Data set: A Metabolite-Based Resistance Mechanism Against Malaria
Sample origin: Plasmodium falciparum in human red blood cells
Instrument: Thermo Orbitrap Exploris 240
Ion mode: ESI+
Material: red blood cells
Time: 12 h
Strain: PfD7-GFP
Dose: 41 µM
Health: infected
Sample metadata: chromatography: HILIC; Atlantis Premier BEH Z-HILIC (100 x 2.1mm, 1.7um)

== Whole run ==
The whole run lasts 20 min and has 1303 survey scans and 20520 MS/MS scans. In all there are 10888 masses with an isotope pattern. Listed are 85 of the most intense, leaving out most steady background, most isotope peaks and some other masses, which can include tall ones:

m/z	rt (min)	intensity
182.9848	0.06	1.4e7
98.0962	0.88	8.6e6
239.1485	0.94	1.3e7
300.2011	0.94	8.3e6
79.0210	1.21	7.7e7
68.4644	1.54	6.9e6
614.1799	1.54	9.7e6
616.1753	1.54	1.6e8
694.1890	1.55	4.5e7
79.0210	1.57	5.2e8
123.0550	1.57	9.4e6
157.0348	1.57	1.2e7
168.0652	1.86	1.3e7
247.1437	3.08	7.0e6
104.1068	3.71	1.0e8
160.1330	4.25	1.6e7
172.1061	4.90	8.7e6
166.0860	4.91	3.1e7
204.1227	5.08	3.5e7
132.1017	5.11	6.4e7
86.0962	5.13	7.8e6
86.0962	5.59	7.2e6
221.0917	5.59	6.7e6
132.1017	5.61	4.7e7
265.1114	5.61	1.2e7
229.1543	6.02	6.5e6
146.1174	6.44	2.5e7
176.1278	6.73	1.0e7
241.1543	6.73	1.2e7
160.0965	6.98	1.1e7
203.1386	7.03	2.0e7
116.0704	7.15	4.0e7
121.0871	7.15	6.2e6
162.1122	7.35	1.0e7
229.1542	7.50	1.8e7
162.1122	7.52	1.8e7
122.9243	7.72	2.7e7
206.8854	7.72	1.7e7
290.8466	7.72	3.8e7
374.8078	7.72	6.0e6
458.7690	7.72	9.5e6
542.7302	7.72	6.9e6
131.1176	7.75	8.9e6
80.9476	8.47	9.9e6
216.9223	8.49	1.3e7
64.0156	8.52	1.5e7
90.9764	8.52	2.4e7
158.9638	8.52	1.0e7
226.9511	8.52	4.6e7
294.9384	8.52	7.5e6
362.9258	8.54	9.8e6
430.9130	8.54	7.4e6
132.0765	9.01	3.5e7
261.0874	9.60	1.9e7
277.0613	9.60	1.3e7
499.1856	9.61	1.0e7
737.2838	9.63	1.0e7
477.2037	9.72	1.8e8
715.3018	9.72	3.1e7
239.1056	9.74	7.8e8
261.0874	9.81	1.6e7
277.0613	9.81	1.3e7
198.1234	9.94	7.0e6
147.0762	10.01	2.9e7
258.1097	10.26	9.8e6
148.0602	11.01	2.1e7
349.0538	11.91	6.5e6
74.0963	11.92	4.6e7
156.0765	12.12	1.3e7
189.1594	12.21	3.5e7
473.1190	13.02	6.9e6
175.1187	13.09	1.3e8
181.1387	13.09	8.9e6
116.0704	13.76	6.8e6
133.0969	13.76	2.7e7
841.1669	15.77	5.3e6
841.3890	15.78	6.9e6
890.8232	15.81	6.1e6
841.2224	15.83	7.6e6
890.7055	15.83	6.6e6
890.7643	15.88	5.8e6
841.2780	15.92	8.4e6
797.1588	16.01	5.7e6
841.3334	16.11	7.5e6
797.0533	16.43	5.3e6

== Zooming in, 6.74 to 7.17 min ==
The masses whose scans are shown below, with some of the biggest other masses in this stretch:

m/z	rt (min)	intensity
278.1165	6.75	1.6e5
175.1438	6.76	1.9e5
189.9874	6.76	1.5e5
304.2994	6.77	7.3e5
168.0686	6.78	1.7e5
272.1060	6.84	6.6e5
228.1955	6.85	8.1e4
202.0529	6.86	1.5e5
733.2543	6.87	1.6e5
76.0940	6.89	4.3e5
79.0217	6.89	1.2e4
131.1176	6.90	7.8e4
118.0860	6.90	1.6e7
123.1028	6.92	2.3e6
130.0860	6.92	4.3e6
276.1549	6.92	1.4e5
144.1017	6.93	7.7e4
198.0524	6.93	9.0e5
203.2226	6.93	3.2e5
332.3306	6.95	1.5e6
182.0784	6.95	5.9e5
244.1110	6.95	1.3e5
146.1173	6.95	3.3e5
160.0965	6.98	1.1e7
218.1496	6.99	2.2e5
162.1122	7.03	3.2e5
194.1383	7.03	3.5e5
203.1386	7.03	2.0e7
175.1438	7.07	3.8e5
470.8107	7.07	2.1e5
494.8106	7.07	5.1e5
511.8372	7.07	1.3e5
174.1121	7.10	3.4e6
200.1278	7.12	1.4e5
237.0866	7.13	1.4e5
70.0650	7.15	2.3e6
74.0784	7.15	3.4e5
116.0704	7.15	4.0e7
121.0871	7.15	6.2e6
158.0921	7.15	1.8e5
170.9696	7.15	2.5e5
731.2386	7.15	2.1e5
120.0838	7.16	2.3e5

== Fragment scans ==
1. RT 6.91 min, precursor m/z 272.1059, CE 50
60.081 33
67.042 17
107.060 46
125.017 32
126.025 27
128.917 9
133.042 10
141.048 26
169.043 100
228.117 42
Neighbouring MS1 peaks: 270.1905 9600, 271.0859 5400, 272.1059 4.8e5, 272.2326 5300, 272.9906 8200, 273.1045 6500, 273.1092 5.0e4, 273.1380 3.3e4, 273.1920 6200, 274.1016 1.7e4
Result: Composition C11H18N3O3S+; not identified further. Class: Carboxylic acids and derivatives.
Annotated peaks:
228.117 C10H18N3OS+ (CO2 lost)
169.043 C7H9N2OS+
141.048 C6H9N2S+
126.025 C5H6N2S+•
125.017 C5H5N2S+
107.060 C6H7N2+
60.081 C3H10N+

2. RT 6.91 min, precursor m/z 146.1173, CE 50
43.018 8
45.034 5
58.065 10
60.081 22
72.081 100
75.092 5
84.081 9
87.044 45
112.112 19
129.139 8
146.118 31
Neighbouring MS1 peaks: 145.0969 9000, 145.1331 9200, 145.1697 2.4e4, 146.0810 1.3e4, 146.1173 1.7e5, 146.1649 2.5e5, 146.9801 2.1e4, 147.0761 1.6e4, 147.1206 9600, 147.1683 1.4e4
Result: Composition C7H16NO2+; not identified further.
Annotated peaks:
146.118 C7H16NO2+ (precursor)
87.044 C4H7O2+ (C3H9N lost)
84.081 C5H10N+ (C2H6O2 lost)
72.081 C4H10N+ (C3H6O2 lost)
60.081 C3H10N+ (C4H6O2 lost)
58.065 C3H8N+ (C4H8O2 lost)
45.034 C2H5O+
43.018 C2H3O+

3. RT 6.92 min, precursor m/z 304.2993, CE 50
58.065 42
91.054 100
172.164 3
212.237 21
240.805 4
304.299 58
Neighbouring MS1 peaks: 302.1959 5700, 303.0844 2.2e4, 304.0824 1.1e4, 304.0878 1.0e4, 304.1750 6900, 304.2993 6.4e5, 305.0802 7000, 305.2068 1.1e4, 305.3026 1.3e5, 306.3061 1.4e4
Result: Composition C21H38N+; not identified further. Class: Benzene and substituted derivatives.
Annotated peaks:
304.299 C21H38N+ (precursor)
212.237 C14H30N+ (C7H8 lost)
91.054 C7H7+
58.065 C3H8N+

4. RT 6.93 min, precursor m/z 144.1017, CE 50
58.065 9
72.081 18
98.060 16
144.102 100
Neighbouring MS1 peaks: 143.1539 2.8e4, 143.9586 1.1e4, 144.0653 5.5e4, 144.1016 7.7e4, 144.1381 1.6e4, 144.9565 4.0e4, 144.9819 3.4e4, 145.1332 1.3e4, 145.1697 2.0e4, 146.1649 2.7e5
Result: Composition C7H14NO2+; not identified further.
Annotated peaks:
144.102 C7H14NO2+ (precursor)
98.060 C5H8NO+ (C2H6O lost)
72.081 C4H10N+ (C3H4O2 lost)
58.065 C3H8N+ (C4H6O2 lost)

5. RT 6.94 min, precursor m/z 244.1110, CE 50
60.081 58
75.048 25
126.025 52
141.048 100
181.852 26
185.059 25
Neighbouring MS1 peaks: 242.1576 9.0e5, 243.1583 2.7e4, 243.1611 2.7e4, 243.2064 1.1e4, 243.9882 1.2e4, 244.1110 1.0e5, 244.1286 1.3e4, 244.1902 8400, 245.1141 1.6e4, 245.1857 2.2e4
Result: Composition C10H18N3O2S+; not identified further.
Annotated peaks:
141.048 C6H9N2S+
126.025 C5H6N2S+•
60.081 C3H10N+
Ranked candidates for C10H17N3O2S [M+H]+:
0.46 S-methyl-ergothioneine, CSc1ncc(CC(C(=O)[O-])[N+](C)(C)C)[nH]1
0.54 other

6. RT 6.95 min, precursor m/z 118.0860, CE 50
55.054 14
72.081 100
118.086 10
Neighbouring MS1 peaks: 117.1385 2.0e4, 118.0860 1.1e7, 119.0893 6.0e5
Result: Composition C5H12NO2+; not identified further. Class: Carboxylic acids and derivatives.
Annotated peaks:
118.086 C5H12NO2+ (precursor)
72.081 C4H10N+ (CH2O2 lost)
55.054 C4H7+ (CH5NO2 lost)

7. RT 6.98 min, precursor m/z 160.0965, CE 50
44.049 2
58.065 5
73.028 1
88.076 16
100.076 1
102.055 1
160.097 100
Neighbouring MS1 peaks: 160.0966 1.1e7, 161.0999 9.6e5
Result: [M+H]+ of C7H13NO3, probably Betonicine, C[N+]1(C)CC(O)CC1C(=O)[O-].
Annotated peaks:
160.097 C7H14NO3+ (precursor)
102.055 C4H8NO2+ (C3H6O lost)
100.076 C5H10NO+ (C2H4O2 lost)
88.076 C4H10NO+ (C3H4O2 lost)
58.065 C3H8N+ dimethyliminium
44.049 C2H6N+
Ranked candidates:
0.86 Betonicine, C[N+]1(C)CC(O)CC1C(=O)[O-] as [M+H]+
0.05 4-methyl-1,4-oxazepane-6-carboxylic acid, CN1CCOCC(C(=O)O)C1 as [M+H]+
0.04 4-hydroxy-1,1-dimethyl-3-pyrrolidin-1-iumcarboxylic acid, C[N+]1(C)CC(O)C(C(=O)O)C1 as [M]+
0.05 other

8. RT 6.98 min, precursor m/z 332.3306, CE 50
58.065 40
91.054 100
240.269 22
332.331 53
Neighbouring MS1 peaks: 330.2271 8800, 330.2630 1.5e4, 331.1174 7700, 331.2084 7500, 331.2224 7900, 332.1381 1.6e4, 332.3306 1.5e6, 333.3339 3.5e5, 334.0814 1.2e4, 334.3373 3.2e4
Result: Benzyl-dimethyl-tetradecylammonium, CCCCCCCCCCCCCC[N+](C)(C)Cc1ccccc1 or a close isomer (C23H42N, [M]+). Class: Benzene and substituted derivatives.
Annotated peaks:
332.331 C23H42N+ (precursor)
240.269 C16H34N+ (C7H8 lost)
91.054 C7H7+
58.065 C3H8N+

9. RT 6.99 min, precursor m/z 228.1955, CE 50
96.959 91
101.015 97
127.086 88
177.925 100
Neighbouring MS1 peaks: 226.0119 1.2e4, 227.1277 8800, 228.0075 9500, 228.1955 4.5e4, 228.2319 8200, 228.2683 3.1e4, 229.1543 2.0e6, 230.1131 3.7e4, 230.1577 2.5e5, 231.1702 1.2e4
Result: Tentative composition C13H26NO2+. Some main peaks are unassigned, so the spectrum may be mixed. The spectrum may be mixed.

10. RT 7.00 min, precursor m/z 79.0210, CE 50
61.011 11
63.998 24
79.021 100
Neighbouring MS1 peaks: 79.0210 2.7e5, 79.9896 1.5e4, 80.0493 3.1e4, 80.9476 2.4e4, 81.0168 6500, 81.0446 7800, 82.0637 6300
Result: [M+H]+ of C2H6OS: Dimethyl sulfoxide, C[S+](C)[O-].
Annotated peaks:
79.021 C2H7OS+ (precursor)
61.011 C2H5S+ (H2O lost)
Ranked candidates for C2H6OS [M+H]+:
0.90 Dimethyl sulfoxide, C[S+](C)[O-]
0.10 other

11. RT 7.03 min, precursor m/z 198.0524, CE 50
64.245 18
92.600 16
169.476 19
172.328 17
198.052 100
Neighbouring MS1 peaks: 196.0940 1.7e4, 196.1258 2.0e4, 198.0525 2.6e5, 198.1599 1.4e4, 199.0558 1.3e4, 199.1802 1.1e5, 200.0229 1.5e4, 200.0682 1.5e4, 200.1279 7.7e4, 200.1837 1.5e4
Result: Elutes with scan 7, and together they fit one molecule, C7H13NO3, as [M+H]+ there and [M+K]+ here. The ion is then C7H13KNO3+.

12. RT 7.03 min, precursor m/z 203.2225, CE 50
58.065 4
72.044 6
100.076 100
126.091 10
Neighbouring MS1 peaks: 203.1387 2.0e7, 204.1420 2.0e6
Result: Tentative composition C10H27N4+. The spectrum may be mixed.

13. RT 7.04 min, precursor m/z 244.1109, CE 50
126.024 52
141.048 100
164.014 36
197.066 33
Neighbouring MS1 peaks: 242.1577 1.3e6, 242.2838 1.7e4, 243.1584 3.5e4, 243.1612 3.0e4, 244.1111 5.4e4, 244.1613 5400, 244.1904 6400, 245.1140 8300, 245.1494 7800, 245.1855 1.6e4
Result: [M+H]+ of C10H17N3O2S, probably S-methyl-ergothioneine, CSc1ncc(CC(C(=O)[O-])[N+](C)(C)C)[nH]1.
Annotated peaks:
141.048 C6H9N2S+
126.024 C5H6N2S+•
Ranked candidates for C10H17N3O2S [M+H]+:
0.71 S-methyl-ergothioneine, CSc1ncc(CC(C(=O)[O-])[N+](C)(C)C)[nH]1
0.29 other

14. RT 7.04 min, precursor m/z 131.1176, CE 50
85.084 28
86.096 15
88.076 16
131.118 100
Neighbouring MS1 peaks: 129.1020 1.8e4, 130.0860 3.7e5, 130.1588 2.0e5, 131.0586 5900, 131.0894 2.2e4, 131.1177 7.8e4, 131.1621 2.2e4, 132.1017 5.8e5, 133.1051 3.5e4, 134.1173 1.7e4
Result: Ion C6H15N2O+, likely [M+H]+ of C6H14N2O; structure open.
Annotated peaks:
131.118 C6H15N2O+ (precursor)
88.076 C4H10NO+ (C2H5N lost)
86.096 C5H12N+ (CH3NO lost)
Ranked candidates for C6H14N2O [M+H]+:
0.12 isoleucinamide, CCC(C)C(N)C(N)=O
0.05 CC(C)CC(N)C(N)=O
0.04 2-(dimethylamino)butanamide, CCC(C(N)=O)N(C)C
0.79 other

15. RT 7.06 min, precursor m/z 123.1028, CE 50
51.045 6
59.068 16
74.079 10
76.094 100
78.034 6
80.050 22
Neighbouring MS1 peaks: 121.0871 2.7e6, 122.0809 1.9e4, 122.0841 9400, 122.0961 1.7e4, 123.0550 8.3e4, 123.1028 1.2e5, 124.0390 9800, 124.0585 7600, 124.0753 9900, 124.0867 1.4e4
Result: Small ions: 80.050 C5H6N+.

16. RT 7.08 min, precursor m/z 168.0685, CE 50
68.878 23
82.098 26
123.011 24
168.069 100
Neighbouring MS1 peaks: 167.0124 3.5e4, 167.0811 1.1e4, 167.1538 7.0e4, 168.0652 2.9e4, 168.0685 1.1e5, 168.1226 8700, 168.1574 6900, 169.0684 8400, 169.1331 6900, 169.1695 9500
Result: Composition C5H14NO3S+; not identified further. A better scan would help confirm this.

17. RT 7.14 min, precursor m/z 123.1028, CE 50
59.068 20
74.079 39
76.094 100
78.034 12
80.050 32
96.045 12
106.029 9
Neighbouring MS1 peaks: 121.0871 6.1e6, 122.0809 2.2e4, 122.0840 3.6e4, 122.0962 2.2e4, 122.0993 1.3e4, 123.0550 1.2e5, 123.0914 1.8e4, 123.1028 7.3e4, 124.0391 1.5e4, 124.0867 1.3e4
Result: Small ions: 80.050 C5H6N+. The spectrum may be mixed.

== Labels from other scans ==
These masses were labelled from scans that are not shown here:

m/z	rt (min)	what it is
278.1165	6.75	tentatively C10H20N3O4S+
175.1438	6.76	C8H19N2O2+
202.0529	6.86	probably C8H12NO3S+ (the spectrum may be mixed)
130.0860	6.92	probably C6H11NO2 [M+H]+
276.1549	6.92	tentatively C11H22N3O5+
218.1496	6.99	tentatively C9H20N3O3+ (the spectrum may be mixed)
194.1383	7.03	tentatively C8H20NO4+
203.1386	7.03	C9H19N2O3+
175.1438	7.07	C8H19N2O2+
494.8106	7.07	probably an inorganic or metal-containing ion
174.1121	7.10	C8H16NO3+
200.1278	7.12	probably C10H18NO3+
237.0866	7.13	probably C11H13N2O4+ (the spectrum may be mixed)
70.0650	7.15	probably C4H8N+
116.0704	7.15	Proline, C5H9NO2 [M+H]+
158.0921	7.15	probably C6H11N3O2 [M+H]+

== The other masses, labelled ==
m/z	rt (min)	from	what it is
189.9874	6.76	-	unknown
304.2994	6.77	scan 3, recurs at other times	C21H38N+ (perhaps background, or a peak's tail)
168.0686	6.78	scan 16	probably C5H14NO3S+
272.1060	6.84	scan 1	C11H18N3O3S+
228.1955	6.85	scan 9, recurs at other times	tentatively C13H26NO2+ (the spectrum may be mixed) (perhaps background, or a peak's tail)
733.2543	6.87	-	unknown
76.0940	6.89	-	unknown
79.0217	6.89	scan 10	Dimethyl sulfoxide, C2H6OS [M+H]+, usually a lab contaminant
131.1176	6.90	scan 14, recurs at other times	probably C6H14N2O [M+H]+ (perhaps background, or a peak's tail)
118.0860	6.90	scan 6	C5H12NO2+
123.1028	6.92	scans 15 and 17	unknown
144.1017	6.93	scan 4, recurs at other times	C7H14NO2+ (perhaps background, or a peak's tail)
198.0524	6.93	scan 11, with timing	probably [M+K]+ of the molecule that gives 160.0965 (likely Betonicine)
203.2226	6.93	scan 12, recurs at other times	tentatively C10H27N4+ (the spectrum may be mixed) (perhaps background, or a peak's tail)
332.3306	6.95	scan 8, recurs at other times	Benzyl-dimethyl-tetradecylammonium or an isomer, C23H42N [M]+, usually a lab contaminant (perhaps background, or a peak's tail)
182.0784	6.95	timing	probably [M+Na]+ of the molecule that gives 160.0965 (likely Betonicine)
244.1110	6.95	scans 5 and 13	likely S-methyl-ergothioneine, C10H17N3O2S [M+H]+
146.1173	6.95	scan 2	C7H16NO2+
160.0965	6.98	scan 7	likely Betonicine, C7H13NO3 [M+H]+
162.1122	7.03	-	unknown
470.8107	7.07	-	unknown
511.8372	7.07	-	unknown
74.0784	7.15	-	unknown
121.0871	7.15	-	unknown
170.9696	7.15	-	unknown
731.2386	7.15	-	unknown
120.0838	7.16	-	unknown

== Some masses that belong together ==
- At 6.98 min, 3 masses probably come from one molecule, likely Betonicine (C7H13NO3): 160.0965 [M+H]+, 182.0784 [M+Na]+ and 198.0524 [M+K]+.